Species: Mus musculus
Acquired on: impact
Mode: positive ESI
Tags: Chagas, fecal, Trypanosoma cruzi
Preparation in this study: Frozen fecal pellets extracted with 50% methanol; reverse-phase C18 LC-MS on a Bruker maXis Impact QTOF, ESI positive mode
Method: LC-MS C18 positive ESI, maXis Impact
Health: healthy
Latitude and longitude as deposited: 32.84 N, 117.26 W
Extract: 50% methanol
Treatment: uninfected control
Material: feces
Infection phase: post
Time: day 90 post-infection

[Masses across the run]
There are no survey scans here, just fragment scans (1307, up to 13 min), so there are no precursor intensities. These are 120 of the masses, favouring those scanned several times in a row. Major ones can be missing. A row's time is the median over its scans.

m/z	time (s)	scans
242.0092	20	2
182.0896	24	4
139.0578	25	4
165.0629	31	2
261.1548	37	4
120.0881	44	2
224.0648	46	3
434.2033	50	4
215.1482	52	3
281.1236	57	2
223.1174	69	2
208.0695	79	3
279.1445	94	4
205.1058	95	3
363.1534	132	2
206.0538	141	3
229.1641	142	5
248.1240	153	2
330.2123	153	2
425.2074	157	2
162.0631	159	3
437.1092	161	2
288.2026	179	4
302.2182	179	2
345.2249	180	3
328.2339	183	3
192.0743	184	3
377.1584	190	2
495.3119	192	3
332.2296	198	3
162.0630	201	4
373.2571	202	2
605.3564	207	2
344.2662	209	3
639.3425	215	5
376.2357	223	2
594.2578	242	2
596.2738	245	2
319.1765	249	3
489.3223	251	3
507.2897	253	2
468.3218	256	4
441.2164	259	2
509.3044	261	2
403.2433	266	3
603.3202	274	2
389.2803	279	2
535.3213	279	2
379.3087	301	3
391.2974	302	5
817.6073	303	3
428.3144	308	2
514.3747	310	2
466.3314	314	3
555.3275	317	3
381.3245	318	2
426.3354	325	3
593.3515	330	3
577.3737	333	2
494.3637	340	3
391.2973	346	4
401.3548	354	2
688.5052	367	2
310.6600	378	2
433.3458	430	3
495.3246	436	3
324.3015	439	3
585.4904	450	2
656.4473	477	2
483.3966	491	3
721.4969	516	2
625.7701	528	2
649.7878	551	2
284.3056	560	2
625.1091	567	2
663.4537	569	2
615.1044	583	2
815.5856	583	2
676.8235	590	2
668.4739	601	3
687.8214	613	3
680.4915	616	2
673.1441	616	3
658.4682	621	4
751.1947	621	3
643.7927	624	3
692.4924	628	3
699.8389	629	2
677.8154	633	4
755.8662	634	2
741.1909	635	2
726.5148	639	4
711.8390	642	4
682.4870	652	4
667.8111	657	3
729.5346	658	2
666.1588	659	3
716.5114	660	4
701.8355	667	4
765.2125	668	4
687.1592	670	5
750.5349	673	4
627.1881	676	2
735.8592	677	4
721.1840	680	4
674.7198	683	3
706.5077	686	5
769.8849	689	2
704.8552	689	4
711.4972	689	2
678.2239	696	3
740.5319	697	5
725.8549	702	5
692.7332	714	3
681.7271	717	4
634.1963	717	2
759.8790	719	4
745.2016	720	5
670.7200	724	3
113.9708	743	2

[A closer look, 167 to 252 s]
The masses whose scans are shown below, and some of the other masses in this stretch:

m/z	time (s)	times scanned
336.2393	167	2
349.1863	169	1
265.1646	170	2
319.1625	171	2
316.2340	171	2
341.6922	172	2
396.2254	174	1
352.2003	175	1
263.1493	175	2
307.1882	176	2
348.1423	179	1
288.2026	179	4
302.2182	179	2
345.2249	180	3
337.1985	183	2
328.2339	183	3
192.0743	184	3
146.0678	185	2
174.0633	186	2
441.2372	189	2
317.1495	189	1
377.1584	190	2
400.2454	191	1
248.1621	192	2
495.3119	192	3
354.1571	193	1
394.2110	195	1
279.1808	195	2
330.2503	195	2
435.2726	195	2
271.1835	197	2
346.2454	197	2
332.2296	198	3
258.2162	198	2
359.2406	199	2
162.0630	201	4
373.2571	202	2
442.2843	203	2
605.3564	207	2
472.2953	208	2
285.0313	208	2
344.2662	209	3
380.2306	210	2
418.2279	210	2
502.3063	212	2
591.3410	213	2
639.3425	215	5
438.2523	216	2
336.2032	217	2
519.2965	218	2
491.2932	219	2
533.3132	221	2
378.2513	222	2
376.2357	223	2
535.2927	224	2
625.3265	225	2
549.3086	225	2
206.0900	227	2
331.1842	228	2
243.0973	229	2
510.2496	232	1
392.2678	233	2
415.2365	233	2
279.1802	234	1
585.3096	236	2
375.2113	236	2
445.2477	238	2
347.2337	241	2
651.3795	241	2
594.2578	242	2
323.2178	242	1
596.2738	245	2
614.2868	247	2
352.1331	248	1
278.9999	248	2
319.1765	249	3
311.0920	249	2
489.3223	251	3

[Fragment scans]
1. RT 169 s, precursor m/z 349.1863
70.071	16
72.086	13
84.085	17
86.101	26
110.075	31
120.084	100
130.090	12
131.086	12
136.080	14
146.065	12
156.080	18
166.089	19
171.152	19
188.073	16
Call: Not annotated.

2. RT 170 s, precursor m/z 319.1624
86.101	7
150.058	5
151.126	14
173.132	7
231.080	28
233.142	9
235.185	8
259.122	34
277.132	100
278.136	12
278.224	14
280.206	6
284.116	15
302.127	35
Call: Ion formula probably C12H23N4O6+. This spectrum alone may not be enough to confirm it. Much of the strong signal is not assigned to this ion.

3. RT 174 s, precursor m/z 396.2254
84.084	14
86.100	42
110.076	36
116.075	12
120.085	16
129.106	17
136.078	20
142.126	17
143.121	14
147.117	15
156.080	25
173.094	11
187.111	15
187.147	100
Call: Unknown.

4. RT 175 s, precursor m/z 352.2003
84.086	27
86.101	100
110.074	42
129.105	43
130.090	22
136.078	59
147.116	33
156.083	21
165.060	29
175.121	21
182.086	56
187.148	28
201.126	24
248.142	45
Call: Unknown.

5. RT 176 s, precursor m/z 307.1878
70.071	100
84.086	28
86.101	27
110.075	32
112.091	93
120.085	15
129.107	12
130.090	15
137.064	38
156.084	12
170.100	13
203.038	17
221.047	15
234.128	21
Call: Not annotated.

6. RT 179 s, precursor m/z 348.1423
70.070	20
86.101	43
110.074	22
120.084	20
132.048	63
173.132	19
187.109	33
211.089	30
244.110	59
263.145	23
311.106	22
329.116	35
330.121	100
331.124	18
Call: Probably not a sample metabolite as such: calcium adduct ion, CaC13H28N2O4S+. (p = 0.51)

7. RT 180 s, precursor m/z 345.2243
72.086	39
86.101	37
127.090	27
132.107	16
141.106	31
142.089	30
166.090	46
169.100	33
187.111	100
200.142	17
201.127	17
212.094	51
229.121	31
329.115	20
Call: Ion formula probably C14H29N6O4+. This spectrum alone may not be enough to confirm it. Much of the strong signal is not assigned to this ion.

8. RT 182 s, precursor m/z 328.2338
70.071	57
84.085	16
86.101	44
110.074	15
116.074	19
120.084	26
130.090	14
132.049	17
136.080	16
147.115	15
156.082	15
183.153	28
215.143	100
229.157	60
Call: Ion formula probably C14H34NO7+. This spectrum alone may not be enough to confirm it. Much of the strong signal is not assigned to this ion.

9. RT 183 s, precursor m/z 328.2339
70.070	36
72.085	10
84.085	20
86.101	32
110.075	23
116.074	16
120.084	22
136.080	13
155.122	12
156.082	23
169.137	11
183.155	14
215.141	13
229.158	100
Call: Ion formula probably C14H34NO7+. This spectrum alone may not be enough to confirm it. Much of the strong signal is not assigned to this ion.

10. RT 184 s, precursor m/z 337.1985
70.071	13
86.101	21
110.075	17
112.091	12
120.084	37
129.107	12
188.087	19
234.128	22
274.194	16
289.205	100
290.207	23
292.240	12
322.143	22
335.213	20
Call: Probably not a sample metabolite as such: calcium adduct ion, CaC14H35NO3S+. (p = 0.59)

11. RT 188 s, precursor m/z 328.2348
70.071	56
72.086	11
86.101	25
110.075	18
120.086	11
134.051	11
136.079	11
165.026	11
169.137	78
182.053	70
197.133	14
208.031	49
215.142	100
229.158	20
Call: Ion formula probably C14H34NO7+. This spectrum alone may not be enough to confirm it. Much of the strong signal is not assigned to this ion.

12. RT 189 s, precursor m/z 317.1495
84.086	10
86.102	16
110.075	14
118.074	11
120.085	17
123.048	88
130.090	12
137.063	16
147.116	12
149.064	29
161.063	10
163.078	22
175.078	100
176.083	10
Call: Ion formula probably C15H22N2NaO4+. Another ion of the same compound would help confirm this. Much of the strong signal is not assigned to this ion.

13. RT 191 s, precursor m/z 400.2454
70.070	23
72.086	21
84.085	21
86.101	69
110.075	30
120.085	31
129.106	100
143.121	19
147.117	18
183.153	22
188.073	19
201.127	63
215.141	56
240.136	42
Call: Ion formula probably C19H34N3O6+. This spectrum alone may not be enough to confirm it. Much of the strong signal is not assigned to this ion.

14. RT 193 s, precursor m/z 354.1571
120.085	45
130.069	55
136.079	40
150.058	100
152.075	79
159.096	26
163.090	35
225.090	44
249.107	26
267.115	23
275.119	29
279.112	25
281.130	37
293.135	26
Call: Unknown.

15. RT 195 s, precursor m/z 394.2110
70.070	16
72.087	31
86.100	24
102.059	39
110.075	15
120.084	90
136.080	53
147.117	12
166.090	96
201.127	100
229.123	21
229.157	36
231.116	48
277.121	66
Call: Ion formula probably C18H28N5O5+. This spectrum alone may not be enough to confirm it. Much of the strong signal is not assigned to this ion.

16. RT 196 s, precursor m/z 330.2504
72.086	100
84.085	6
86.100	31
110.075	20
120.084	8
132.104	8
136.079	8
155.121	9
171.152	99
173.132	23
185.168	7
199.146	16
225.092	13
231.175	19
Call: Not annotated.

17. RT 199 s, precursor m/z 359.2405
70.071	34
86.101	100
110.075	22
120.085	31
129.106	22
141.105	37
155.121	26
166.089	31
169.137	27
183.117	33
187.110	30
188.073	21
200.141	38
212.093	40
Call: No annotation.

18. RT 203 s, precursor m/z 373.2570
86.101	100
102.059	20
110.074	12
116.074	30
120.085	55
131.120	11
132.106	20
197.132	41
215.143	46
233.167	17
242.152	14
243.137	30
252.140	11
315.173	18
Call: No confident match or formula.

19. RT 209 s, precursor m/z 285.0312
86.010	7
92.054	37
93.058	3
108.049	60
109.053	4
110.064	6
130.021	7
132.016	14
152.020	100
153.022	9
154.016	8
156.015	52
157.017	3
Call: Candidate ion formulas, none certain: C7H14N2O6PS+, score 0.14.

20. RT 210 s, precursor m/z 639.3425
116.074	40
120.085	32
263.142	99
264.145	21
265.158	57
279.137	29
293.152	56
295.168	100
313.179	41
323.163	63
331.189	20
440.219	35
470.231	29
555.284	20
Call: Candidate ion formulas, none certain: C31H51N4O8S+, score 0.17.

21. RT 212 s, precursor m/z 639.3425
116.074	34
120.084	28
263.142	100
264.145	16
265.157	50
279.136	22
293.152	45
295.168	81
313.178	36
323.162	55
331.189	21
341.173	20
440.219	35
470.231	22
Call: Candidate ion formulas, none certain: C31H51N4O8S+, score 0.08.

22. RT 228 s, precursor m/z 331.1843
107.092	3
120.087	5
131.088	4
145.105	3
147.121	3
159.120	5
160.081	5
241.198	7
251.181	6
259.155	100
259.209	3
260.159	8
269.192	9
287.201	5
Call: Candidate ion formulas, none certain: C19H27N2OS+, score 0.12.

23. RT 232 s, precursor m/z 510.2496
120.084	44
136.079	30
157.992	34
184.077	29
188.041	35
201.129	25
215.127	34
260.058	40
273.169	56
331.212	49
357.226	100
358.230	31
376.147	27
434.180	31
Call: Unassigned.

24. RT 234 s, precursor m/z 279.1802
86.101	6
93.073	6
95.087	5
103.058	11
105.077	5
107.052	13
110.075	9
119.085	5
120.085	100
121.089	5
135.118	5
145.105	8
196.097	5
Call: Unassigned.

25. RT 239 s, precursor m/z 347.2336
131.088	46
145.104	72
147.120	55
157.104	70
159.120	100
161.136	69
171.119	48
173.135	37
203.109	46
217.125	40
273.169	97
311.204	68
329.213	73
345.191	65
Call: Ion formula probably C20H31N2O3+. This spectrum alone may not be enough to confirm it. Much of the strong signal is not assigned to this ion.

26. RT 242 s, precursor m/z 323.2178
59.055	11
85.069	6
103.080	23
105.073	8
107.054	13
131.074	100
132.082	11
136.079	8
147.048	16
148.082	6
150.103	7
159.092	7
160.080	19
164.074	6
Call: Unassigned.

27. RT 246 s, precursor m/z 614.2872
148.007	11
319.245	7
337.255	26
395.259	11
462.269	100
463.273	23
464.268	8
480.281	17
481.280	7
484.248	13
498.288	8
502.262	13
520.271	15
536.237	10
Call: [M+NH4]+ of C26H45NO10S2; a weak lead is 3-Sulfocholyltaurine, CC(CCC(=O)NCCS(=O)(=O)O)C1CCC2C3C(O)CC4CC(OS(=O)(=O)O)CCC4(C)C3CC(O)C12C or something close to it. (p = 0.51) Class: Steroids and steroid derivatives. What was isolated is the M+1 isotope of that ion.

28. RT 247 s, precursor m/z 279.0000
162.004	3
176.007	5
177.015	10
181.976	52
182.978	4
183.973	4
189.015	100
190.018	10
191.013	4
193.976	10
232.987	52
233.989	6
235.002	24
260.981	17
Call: Candidate ion formulas, none certain: C10H9FKN2O2S+, score 0.44.

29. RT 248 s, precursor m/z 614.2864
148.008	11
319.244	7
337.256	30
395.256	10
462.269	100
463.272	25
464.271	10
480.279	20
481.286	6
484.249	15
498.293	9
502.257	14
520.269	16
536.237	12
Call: [M+NH4]+ of C26H45NO10S2; a weak lead is 3-Sulfocholyltaurine, CC(CCC(=O)NCCS(=O)(=O)O)C1CCC2C3C(O)CC4CC(OS(=O)(=O)O)CCC4(C)C3CC(O)C12C or something close to it. What was isolated is the M+1 isotope of that ion. (p = 0.51)

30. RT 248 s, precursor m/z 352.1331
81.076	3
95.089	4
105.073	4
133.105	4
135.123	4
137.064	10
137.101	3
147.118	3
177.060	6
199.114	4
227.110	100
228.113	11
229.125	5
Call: Candidate ion formulas, none certain: C16H22N3O4S+, score 0.17.

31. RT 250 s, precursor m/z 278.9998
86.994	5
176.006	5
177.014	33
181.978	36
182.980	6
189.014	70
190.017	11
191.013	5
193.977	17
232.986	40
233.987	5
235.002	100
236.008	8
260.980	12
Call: Candidate ion formulas, none certain: C10H9FKN2O2S+, score 0.49.

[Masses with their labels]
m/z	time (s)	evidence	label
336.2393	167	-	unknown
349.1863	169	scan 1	unknown
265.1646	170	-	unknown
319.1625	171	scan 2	tentatively C12H23N4O6+ (the spectrum may be mixed)
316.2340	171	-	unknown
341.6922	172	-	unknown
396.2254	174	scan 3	unknown
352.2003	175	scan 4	unknown
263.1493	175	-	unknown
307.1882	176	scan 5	unknown
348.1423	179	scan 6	probably a calcium adduct ion
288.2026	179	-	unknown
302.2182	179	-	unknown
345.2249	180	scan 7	tentatively C14H29N6O4+ (the spectrum may be mixed)
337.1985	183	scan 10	probably a calcium adduct ion
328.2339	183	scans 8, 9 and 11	tentatively C14H34NO7+ (the spectrum may be mixed)
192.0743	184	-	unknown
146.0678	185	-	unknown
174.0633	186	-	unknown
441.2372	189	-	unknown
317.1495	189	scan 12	tentatively C15H22N2NaO4+ (the spectrum may be mixed)
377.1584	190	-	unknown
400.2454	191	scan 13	tentatively C19H34N3O6+ (the spectrum may be mixed)
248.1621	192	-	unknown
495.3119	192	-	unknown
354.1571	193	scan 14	unknown
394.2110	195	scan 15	tentatively C18H28N5O5+ (the spectrum may be mixed)
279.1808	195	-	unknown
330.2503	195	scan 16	unknown
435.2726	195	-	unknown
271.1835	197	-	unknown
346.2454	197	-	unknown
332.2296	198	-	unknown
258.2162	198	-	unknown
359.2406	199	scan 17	unknown
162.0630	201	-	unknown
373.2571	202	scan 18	unknown
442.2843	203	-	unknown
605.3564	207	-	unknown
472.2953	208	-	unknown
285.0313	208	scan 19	unknown
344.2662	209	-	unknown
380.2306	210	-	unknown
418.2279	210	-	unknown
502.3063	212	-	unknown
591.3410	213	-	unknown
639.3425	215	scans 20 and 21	unknown
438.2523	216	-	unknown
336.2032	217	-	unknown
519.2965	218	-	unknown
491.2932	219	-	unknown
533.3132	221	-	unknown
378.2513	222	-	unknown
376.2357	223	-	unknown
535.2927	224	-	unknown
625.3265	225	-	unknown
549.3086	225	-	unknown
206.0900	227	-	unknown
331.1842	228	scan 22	unknown
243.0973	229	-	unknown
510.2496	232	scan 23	unknown
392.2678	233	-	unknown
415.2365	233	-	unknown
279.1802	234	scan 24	unknown
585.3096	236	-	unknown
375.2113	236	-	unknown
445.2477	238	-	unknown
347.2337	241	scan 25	tentatively C20H31N2O3+ (the spectrum may be mixed)
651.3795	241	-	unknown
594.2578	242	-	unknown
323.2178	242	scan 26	unknown
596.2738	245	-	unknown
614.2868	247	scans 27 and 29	perhaps an isotope peak of C26H49N2O10S2+
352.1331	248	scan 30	unknown
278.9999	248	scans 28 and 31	unknown
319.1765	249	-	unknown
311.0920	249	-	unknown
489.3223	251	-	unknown